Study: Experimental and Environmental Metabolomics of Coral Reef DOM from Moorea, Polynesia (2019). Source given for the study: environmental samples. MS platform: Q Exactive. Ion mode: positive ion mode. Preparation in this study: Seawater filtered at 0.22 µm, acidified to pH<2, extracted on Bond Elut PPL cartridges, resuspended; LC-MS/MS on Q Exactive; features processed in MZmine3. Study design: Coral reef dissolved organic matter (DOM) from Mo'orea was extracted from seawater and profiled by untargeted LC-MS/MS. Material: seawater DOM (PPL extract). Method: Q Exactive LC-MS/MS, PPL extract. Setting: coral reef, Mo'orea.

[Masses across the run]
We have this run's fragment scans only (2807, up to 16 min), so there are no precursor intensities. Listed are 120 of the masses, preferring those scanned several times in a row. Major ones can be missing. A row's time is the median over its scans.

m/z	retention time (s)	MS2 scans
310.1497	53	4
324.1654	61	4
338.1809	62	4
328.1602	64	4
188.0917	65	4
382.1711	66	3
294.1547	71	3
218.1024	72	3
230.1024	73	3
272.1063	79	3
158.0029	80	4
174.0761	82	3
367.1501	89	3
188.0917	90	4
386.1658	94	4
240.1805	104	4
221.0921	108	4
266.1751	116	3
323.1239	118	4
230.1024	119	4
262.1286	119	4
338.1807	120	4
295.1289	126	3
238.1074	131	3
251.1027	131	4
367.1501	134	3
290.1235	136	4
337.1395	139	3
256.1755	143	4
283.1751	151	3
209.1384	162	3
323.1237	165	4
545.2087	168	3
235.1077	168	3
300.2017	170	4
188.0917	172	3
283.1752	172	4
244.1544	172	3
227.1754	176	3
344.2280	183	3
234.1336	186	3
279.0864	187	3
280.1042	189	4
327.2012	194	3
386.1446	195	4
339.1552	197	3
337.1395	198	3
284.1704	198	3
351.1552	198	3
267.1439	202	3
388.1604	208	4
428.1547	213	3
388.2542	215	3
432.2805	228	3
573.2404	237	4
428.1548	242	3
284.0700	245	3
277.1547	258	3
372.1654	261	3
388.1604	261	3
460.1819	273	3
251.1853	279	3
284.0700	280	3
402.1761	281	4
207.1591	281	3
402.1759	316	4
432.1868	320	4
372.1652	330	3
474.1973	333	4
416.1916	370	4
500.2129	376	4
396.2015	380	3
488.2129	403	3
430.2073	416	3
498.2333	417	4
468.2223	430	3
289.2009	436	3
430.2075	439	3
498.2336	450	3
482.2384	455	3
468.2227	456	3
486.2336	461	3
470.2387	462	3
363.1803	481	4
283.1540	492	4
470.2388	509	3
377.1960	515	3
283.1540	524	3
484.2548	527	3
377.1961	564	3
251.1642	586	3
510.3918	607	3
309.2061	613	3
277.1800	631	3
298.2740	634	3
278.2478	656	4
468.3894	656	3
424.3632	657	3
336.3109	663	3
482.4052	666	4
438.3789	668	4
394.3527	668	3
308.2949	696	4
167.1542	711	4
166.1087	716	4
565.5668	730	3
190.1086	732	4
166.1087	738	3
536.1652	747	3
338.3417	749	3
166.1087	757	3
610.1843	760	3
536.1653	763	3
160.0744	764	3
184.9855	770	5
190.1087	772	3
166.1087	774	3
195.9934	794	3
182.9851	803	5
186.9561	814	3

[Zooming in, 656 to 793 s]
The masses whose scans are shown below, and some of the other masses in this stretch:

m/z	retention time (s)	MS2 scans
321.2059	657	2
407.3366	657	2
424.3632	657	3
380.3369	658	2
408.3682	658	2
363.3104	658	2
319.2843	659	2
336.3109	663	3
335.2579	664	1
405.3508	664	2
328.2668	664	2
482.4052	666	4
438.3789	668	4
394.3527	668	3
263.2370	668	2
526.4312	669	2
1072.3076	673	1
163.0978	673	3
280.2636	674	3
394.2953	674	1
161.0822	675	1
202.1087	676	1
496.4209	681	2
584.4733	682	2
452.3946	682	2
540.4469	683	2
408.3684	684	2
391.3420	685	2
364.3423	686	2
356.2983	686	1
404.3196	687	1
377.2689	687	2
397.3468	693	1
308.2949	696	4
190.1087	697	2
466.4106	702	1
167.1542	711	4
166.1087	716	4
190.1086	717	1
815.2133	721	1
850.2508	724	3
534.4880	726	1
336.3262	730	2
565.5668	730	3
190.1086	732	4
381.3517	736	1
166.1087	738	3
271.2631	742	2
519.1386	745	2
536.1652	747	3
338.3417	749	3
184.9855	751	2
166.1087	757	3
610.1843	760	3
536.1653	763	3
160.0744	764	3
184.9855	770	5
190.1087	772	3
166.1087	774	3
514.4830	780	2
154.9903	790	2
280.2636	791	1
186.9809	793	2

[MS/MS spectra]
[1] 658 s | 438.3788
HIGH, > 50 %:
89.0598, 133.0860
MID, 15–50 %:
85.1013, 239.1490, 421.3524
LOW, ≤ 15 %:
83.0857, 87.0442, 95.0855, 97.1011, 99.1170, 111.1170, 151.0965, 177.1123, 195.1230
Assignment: C23H52NO6+; most likely C23H48O6 as [M+NH4]+. No structure assigned. Estimated probability 0.98.
Assigned peaks:
85.1013 C6H13+
151.0965 C6H15O4+
195.1230 C8H19O5+
239.1490 C10H23O6+
421.3524 C23H49O6+

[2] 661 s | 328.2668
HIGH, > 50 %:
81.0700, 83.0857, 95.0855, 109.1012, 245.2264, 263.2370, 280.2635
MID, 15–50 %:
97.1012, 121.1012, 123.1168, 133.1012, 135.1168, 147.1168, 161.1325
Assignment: Ion formula C19H38NOS+; adduct and structure open. This ion alone may not settle the call. Estimated probability 0.91.
Assigned peaks:
81.0700 C6H9+
83.0857 C6H11+
95.0855 C7H11+
97.1012 C7H13+
109.1012 C8H13+
121.1012 C9H13+
123.1168 C9H15+
133.1012 C10H13+
135.1168 C10H15+
147.1168 C11H15+
161.1325 C12H17+
245.2264 C18H29+
263.2370 C18H31O+
280.2635 C18H34NO+

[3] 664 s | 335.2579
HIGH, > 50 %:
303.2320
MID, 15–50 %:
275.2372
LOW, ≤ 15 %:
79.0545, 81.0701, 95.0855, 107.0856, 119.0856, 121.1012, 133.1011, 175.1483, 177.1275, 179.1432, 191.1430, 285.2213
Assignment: C21H35O3+; most likely C21H34O3 as [M+H]+. No structure assigned. Estimated probability 0.89.
Assigned peaks:
79.0545 C6H7+
81.0701 C6H9+
95.0855 C7H11+
107.0856 C8H11+
119.0856 C9H11+
121.1012 C9H13+
133.1011 C10H13+
175.1483 C13H19+
177.1275 C12H17O+
179.1432 C12H19O+
191.1430 C13H19O+
275.2372 C19H31O+
285.2213 C20H29O+
303.2320 C20H31O2+

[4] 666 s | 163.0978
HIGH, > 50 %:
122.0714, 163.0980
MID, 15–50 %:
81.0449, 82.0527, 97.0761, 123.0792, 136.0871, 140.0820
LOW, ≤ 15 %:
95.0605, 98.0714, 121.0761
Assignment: Ion formula C8H11N4+; adduct and structure open. Estimated probability 1.00.
Assigned peaks:
81.0449 C4H5N2+
95.0605 C5H7N2+
97.0761 C5H9N2+
122.0714 C6H8N3+
123.0792 C6H9N3+•
136.0871 C7H10N3+
163.0980 C8H11N4+ (precursor)

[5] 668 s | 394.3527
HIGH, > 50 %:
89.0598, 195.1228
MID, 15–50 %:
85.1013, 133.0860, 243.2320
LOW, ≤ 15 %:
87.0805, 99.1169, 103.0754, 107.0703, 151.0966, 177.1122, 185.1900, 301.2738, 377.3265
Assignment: C21H48NO5+; most likely C21H44O5 as [M+NH4]+. No structure assigned. Estimated probability 0.95.
Assigned peaks:
85.1013 C6H13+
87.0805 C5H11O+
103.0754 C5H11O2+
107.0703 C4H11O3+
151.0966 C6H15O4+
195.1228 C8H19O5+
301.2738 C18H37O3+
377.3265 C21H45O5+
Structure candidates for C21H44O5 [M+NH4]+, most likely first:
2-[2-[2-(2-tridecoxyethoxy)ethoxy]ethoxy]ethanol, CCCCCCCCCCCCCOCCOCCOCCOCCO (0.13)
2-[2-[2-(2-tridecan-7-yloxyethoxy)ethoxy]ethoxy]ethanol, CCCCCCC(CCCCCC)OCCOCCOCCOCCO (0.06)
CCCCCCCCCCCC(C)OCCOCCOCCOCCO (in silico) (0.04)
something else (0.77)

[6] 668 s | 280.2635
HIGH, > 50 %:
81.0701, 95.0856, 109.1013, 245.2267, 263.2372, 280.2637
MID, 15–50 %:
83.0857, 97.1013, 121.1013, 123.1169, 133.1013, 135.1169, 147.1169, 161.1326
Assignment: Ion formula C18H34NO+; adduct and structure open. Estimated probability 0.99. Likely class: Fatty Acyls.
Assigned peaks:
81.0701 C6H9+
83.0857 C6H11+
95.0856 C7H11+
97.1013 C7H13+
109.1013 C8H13+
121.1013 C9H13+
123.1169 C9H15+
133.1013 C10H13+
135.1169 C10H15+
147.1169 C11H15+
245.2267 C18H29+
263.2372 C18H31O+
280.2637 C18H34NO+ (precursor)

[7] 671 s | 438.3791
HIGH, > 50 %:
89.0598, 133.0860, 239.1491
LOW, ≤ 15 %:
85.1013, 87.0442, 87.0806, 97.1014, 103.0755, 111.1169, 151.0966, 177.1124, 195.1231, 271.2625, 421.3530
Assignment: C23H52NO6+; most likely C23H48O6 as [M+NH4]+. No structure assigned. Estimated probability 0.98. Likely class: Organooxygen compounds.
Assigned peaks:
85.1013 C6H13+
151.0966 C6H15O4+
195.1231 C8H19O5+
239.1491 C10H23O6+
421.3530 C23H49O6+

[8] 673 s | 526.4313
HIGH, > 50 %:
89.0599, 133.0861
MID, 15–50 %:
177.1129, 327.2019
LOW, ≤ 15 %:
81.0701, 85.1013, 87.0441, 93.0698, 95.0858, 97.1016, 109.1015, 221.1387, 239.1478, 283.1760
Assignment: C27H60NO8+; most likely C27H56O8 as [M+NH4]+. No structure assigned. Estimated probability 0.98.
Assigned peaks:
87.0441 C4H7O2+
109.1015 C8H13+
283.1760 C12H27O7+
327.2019 C14H31O8+
Structure candidates for C27H56O8 [M+NH4]+, most likely first:
CCCCCCCCCCCCCOCCOCCOCCOCCOCCOCCOCCO (0.19)
CCCCCCCCCCCC(C)OCCOCCOCCOCCOCCOCCOCCO (in silico) (0.10)
something else (0.71)

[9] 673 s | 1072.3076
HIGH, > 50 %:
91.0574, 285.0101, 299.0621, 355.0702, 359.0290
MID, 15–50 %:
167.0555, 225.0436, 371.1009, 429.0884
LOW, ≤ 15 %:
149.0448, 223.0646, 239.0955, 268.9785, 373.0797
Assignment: Likely siloxane background ion. Estimated probability 0.95.

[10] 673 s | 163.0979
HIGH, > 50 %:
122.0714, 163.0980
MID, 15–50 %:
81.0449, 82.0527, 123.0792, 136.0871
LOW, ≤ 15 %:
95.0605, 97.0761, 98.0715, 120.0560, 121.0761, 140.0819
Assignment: Ion formula C8H11N4+; adduct and structure open. Estimated probability 1.00.
Assigned peaks:
81.0449 C4H5N2+
95.0605 C5H7N2+
97.0761 C5H9N2+
122.0714 C6H8N3+
123.0792 C6H9N3+•
136.0871 C7H10N3+
163.0980 C8H11N4+ (precursor)

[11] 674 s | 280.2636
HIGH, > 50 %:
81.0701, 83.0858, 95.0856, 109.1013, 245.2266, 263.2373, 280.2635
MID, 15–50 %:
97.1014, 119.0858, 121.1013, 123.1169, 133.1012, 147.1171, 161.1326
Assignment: Ion formula C18H34NO+; adduct and structure open. Estimated probability 0.99.
Assigned peaks:
81.0701 C6H9+
83.0858 C6H11+
95.0856 C7H11+
97.1014 C7H13+
109.1013 C8H13+
119.0858 C9H11+
121.1013 C9H13+
123.1169 C9H15+
133.1012 C10H13+
147.1171 C11H15+
245.2266 C18H29+
263.2373 C18H31O+
280.2635 C18H34NO+ (precursor)

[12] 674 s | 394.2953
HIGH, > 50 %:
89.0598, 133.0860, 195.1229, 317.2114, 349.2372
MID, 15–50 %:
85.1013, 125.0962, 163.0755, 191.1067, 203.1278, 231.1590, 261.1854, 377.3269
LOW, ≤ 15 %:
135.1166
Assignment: Neutral losses: C2H7N to 349.2372. Low-mass fragments fit 135.1166 C10H15+, 133.0860 C6H13O3+, 125.0962 C8H13O+, 89.0598 C4H9O2+, 85.1013 C6H13+. Possible markers: 133.0860 (polyethylene glycol unit), 89.0598 (polyethylene glycol unit). No formula scored well. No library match.

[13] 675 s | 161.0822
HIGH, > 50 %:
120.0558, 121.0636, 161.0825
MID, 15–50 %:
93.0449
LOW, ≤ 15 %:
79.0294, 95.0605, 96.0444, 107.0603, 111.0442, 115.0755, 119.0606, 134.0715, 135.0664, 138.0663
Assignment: Ion formula C8H9N4+; adduct and structure open. Estimated probability 1.00.
Assigned peaks:
79.0294 C4H3N2+
93.0449 C5H5N2+
120.0558 C6H6N3+
121.0636 C6H7N3+•
134.0715 C7H8N3+
161.0825 C8H9N4+ (precursor)

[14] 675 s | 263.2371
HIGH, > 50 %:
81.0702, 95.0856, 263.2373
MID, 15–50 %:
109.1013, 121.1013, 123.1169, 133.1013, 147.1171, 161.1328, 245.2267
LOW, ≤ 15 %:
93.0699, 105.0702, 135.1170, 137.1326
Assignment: Ion formula C18H31O+; adduct and structure open. Estimated probability 1.00.
Assigned peaks:
81.0702 C6H9+
93.0699 C7H9+
95.0856 C7H11+
105.0702 C8H9+
109.1013 C8H13+
121.1013 C9H13+
123.1169 C9H15+
133.1013 C10H13+
135.1170 C10H15+
137.1326 C10H17+
147.1171 C11H15+
161.1328 C12H17+
245.2267 C18H29+
263.2373 C18H31O+ (precursor)

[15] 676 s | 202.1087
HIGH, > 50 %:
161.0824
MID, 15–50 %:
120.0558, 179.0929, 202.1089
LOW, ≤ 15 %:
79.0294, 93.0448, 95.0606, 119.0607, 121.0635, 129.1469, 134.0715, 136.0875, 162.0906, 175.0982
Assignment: Ion formula C10H12N5+; adduct and structure open. Estimated probability 0.99.
Assigned peaks:
79.0294 C4H3N2+
93.0448 C5H5N2+
120.0558 C6H6N3+
134.0715 C7H8N3+
161.0824 C8H9N4+
175.0982 C9H11N4+
202.1089 C10H12N5+ (precursor)

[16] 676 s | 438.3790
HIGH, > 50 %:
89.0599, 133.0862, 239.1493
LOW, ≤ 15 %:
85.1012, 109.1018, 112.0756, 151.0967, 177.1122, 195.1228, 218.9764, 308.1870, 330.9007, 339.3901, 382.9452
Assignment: C23H52NO6+; most likely C23H48O6 as [M+NH4]+. No structure assigned. Estimated probability 0.93.
Assigned peaks:
85.1012 C6H13+
109.1018 C8H13+
151.0967 C6H15O4+
195.1228 C8H19O5+
239.1493 C10H23O6+
Structure candidates for C23H48O6 [M+NH4]+, most likely first:
2-[2-[2-[2-(2-tridecoxyethoxy)ethoxy]ethoxy]ethoxy]ethanol, CCCCCCCCCCCCCOCCOCCOCCOCCOCCO (0.22)
CCCCCCCCCCCC(C)OCCOCCOCCOCCOCCO (in silico) (0.05)
something else (0.73)

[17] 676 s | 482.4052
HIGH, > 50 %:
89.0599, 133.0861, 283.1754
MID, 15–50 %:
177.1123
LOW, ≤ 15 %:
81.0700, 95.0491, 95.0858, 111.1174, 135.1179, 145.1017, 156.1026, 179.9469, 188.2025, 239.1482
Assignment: C25H56NO7+; most likely C25H52O7 as [M+NH4]+. No structure assigned. Estimated probability 0.92.
Assigned peaks:
81.0700 C6H9+
95.0491 C6H7O+
95.0858 C7H11+
145.1017 C11H13+
156.1026 C8H14NO2+
239.1482 C10H23O6+
283.1754 C12H27O7+
Structure candidates for C25H52O7 [M+NH4]+, most likely first:
CCCCCCCCCCCCCOCCOCCOCCOCCOCCOCCO (0.28)
CCCCCCCCCCCC(C)OCCOCCOCCOCCOCCOCCO (in silico) (0.06)
something else (0.66)

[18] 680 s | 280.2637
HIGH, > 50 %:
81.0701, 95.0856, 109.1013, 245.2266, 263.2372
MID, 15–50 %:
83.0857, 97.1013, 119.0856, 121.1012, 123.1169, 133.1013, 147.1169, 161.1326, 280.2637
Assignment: Ion formula C18H34NO+; adduct and structure open. Estimated probability 0.99.
Assigned peaks:
81.0701 C6H9+
83.0857 C6H11+
95.0856 C7H11+
97.1013 C7H13+
109.1013 C8H13+
119.0856 C9H11+
121.1012 C9H13+
123.1169 C9H15+
133.1013 C10H13+
147.1169 C11H15+
245.2266 C18H29+
263.2372 C18H31O+
280.2637 C18H34NO+ (precursor)

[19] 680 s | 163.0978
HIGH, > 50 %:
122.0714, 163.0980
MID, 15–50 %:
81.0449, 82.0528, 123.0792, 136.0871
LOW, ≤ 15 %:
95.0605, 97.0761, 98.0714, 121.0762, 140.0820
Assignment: Ion formula C8H11N4+; adduct and structure open. Estimated probability 1.00.
Assigned peaks:
81.0449 C4H5N2+
95.0605 C5H7N2+
97.0761 C5H9N2+
122.0714 C6H8N3+
123.0792 C6H9N3+•
136.0871 C7H10N3+
163.0980 C8H11N4+ (precursor)

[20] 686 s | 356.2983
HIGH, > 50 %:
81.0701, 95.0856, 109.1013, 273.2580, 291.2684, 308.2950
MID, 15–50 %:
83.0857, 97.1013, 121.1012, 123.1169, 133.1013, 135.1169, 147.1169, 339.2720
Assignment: C21H42NOS+ fits the precursor's mass; [M+H]+ of C21H41NOS. Structure not assigned.
Assigned peaks:
81.0701 C6H9+
83.0857 C6H11+
95.0856 C7H11+
97.1013 C7H13+
109.1013 C8H13+
121.1012 C9H13+
123.1169 C9H15+
133.1013 C10H13+
135.1169 C10H15+
147.1169 C11H15+
273.2580 C20H33+
291.2684 C20H35O+
308.2950 C20H38NO+
339.2720 C21H39OS+

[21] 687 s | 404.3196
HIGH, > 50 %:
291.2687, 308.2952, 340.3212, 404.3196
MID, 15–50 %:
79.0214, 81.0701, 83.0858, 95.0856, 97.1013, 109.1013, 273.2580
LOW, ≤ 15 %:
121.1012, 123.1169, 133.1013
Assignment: Tentative formulas, best first: C22H46NO3S+ 0.78. If right, neutral C22H45NO3S, [M+H]+. Under C22H46NO3S+: fragment formulas: 340.3212 C21H42NO2+, 308.2952 C20H38NO+, 291.2687 C20H35O+, 273.2580 C20H33+, 133.1013 C10H13+, 123.1169 C9H15+, 121.1012 C9H13+, 109.1013 C8H13+, 97.1013 C7H13+, 95.0856 C7H11+, 83.0858 C6H11+, 81.0701 C6H9+, 79.0214 C2H7OS+. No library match.

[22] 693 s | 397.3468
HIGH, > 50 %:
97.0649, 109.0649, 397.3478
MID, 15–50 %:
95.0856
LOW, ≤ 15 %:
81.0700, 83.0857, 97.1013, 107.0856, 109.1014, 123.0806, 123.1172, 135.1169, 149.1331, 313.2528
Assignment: C28H45O+; most likely C28H44O as [M+H]+. No structure assigned. Estimated probability 0.96.
Assigned peaks:
81.0700 C6H9+
83.0857 C6H11+
95.0856 C7H11+
97.0649 C6H9O+
97.1013 C7H13+
107.0856 C8H11+
109.0649 C7H9O+
109.1014 C8H13+
123.0806 C8H11O+
123.1172 C9H15+
135.1169 C10H15+
149.1331 C11H17+
313.2528 C22H33O+
397.3478 C28H45O+ (precursor)

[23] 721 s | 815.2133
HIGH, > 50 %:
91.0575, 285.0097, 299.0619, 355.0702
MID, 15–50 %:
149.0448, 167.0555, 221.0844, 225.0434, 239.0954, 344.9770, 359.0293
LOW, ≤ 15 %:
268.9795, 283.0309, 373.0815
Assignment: Likely siloxane background ion. Estimated probability 0.95.

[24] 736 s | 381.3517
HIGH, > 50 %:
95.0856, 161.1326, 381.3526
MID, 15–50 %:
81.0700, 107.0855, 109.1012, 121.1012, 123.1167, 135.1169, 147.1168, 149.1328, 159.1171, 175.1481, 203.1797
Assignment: Ion formula C28H45+; adduct and structure open. Estimated probability 1.00. Likely class: Steroids and steroid derivatives.
Assigned peaks:
81.0700 C6H9+
95.0856 C7H11+
107.0855 C8H11+
109.1012 C8H13+
121.1012 C9H13+
123.1167 C9H15+
135.1169 C10H15+
147.1168 C11H15+
149.1328 C11H17+
159.1171 C12H15+
161.1326 C12H17+
175.1481 C13H19+
203.1797 C15H23+
381.3526 C28H45+ (precursor)

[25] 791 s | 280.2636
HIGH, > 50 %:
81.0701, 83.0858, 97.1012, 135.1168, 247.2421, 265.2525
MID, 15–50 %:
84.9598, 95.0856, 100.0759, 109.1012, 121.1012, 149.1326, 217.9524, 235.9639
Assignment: Ion formula C18H34NO+; adduct and structure open. Estimated probability 0.99.
Assigned peaks:
81.0701 C6H9+
83.0858 C6H11+
95.0856 C7H11+
97.1012 C7H13+
100.0759 C5H10NO+
109.1012 C8H13+
121.1012 C9H13+
135.1168 C10H15+
149.1326 C11H17+

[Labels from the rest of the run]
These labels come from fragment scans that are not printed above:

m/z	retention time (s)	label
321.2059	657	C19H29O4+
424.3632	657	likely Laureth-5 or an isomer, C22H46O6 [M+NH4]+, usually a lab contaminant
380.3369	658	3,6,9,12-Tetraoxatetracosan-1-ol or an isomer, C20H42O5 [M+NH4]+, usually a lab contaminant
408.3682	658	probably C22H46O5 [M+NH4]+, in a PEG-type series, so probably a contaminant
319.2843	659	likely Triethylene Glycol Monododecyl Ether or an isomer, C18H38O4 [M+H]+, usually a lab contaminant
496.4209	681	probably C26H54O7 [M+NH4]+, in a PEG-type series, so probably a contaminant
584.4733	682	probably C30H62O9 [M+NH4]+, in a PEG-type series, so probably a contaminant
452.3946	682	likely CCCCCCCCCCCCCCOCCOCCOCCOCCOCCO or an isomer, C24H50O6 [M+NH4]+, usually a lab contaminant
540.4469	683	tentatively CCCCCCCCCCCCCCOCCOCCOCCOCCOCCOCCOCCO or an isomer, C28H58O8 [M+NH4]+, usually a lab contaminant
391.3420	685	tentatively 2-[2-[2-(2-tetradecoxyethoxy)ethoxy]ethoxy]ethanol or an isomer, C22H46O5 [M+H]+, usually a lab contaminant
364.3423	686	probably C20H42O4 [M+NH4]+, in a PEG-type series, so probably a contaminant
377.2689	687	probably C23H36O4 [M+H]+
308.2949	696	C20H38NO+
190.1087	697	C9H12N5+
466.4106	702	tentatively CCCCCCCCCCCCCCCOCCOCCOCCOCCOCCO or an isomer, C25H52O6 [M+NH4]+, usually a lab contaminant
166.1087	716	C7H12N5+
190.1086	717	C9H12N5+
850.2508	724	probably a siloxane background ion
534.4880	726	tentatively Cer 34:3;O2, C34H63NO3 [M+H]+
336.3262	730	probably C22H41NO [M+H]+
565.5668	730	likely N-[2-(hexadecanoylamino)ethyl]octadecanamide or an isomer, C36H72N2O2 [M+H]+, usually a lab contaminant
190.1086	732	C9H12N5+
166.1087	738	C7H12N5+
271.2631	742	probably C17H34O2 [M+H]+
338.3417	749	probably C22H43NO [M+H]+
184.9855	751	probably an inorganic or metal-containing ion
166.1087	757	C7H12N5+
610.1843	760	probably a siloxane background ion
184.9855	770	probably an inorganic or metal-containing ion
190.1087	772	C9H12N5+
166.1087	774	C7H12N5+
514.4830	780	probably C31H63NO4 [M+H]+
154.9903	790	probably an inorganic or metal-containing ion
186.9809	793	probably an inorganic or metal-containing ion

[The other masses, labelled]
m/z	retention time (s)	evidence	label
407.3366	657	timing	probably [M+H]+ of the molecule that gives 424.3632 (likely Laureth-5 or an isomer), usually a lab contaminant
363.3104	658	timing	probably [M+H]+ of the molecule that gives 380.3369 (3,6,9,12-Tetraoxatetracosan-1-ol or an isomer), usually a lab contaminant
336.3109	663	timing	probably [M+NH4]+ of the molecule that gives 319.2843 (likely Triethylene Glycol Monododecyl Ether or an isomer), usually a lab contaminant
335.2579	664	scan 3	probably C21H34O3 [M+H]+
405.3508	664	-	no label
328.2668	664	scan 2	probably C19H38NOS+
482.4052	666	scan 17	probably C25H52O7 [M+NH4]+, in a PEG-type series, so probably a contaminant
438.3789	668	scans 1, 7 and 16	probably C23H48O6 [M+NH4]+, in a PEG-type series, so probably a contaminant
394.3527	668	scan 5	probably C21H44O5 [M+NH4]+, in a PEG-type series, so probably a contaminant
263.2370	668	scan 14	C18H31O+
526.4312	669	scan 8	probably C27H56O8 [M+NH4]+, in a PEG-type series, so probably a contaminant
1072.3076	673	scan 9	probably a siloxane background ion
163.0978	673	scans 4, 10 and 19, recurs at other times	C8H11N4+ (perhaps background, or a peak's tail)
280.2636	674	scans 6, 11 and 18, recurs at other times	C18H34NO+ (perhaps background, or a peak's tail)
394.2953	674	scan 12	no label
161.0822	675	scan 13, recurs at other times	C8H9N4+ (perhaps background, or a peak's tail)
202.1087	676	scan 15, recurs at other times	C10H12N5+ (perhaps background, or a peak's tail)
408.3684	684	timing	probably [M+NH4]+ of the molecule that gives 391.3420 (C22H46O5), usually a lab contaminant
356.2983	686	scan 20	probably C21H41NOS [M+H]+
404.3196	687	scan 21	no label
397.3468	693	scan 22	probably C28H44O [M+H]+
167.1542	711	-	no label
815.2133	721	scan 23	probably a siloxane background ion
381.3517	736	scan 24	C28H45+
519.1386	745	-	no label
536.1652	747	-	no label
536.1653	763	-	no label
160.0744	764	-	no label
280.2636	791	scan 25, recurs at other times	C18H34NO+ (perhaps background, or a peak's tail)

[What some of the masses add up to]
- At 657 s, 2 masses probably come from one molecule, likely Laureth-5 or an isomer (C22H46O6), usually a lab contaminant: 424.3632 [M+NH4]+ and 407.3366 [M+H]+.
- At 658 s, 2 masses probably come from one molecule, 3,6,9,12-Tetraoxatetracosan-1-ol or an isomer (C20H42O5), usually a lab contaminant: 380.3369 [M+NH4]+ and 363.3104 [M+H]+.
- At 659 s, 2 masses probably come from one molecule, likely Triethylene Glycol Monododecyl Ether or an isomer (C18H38O4), usually a lab contaminant: 319.2843 [M+H]+ and 336.3109 [M+NH4]+.
- At 685 s, 2 masses probably come from one molecule, tentatively 2-[2-[2-(2-tetradecoxyethoxy)ethoxy]ethoxy]ethanol or an isomer (C22H46O5), usually a lab contaminant: 391.3420 [M+H]+ and 408.3684 [M+NH4]+.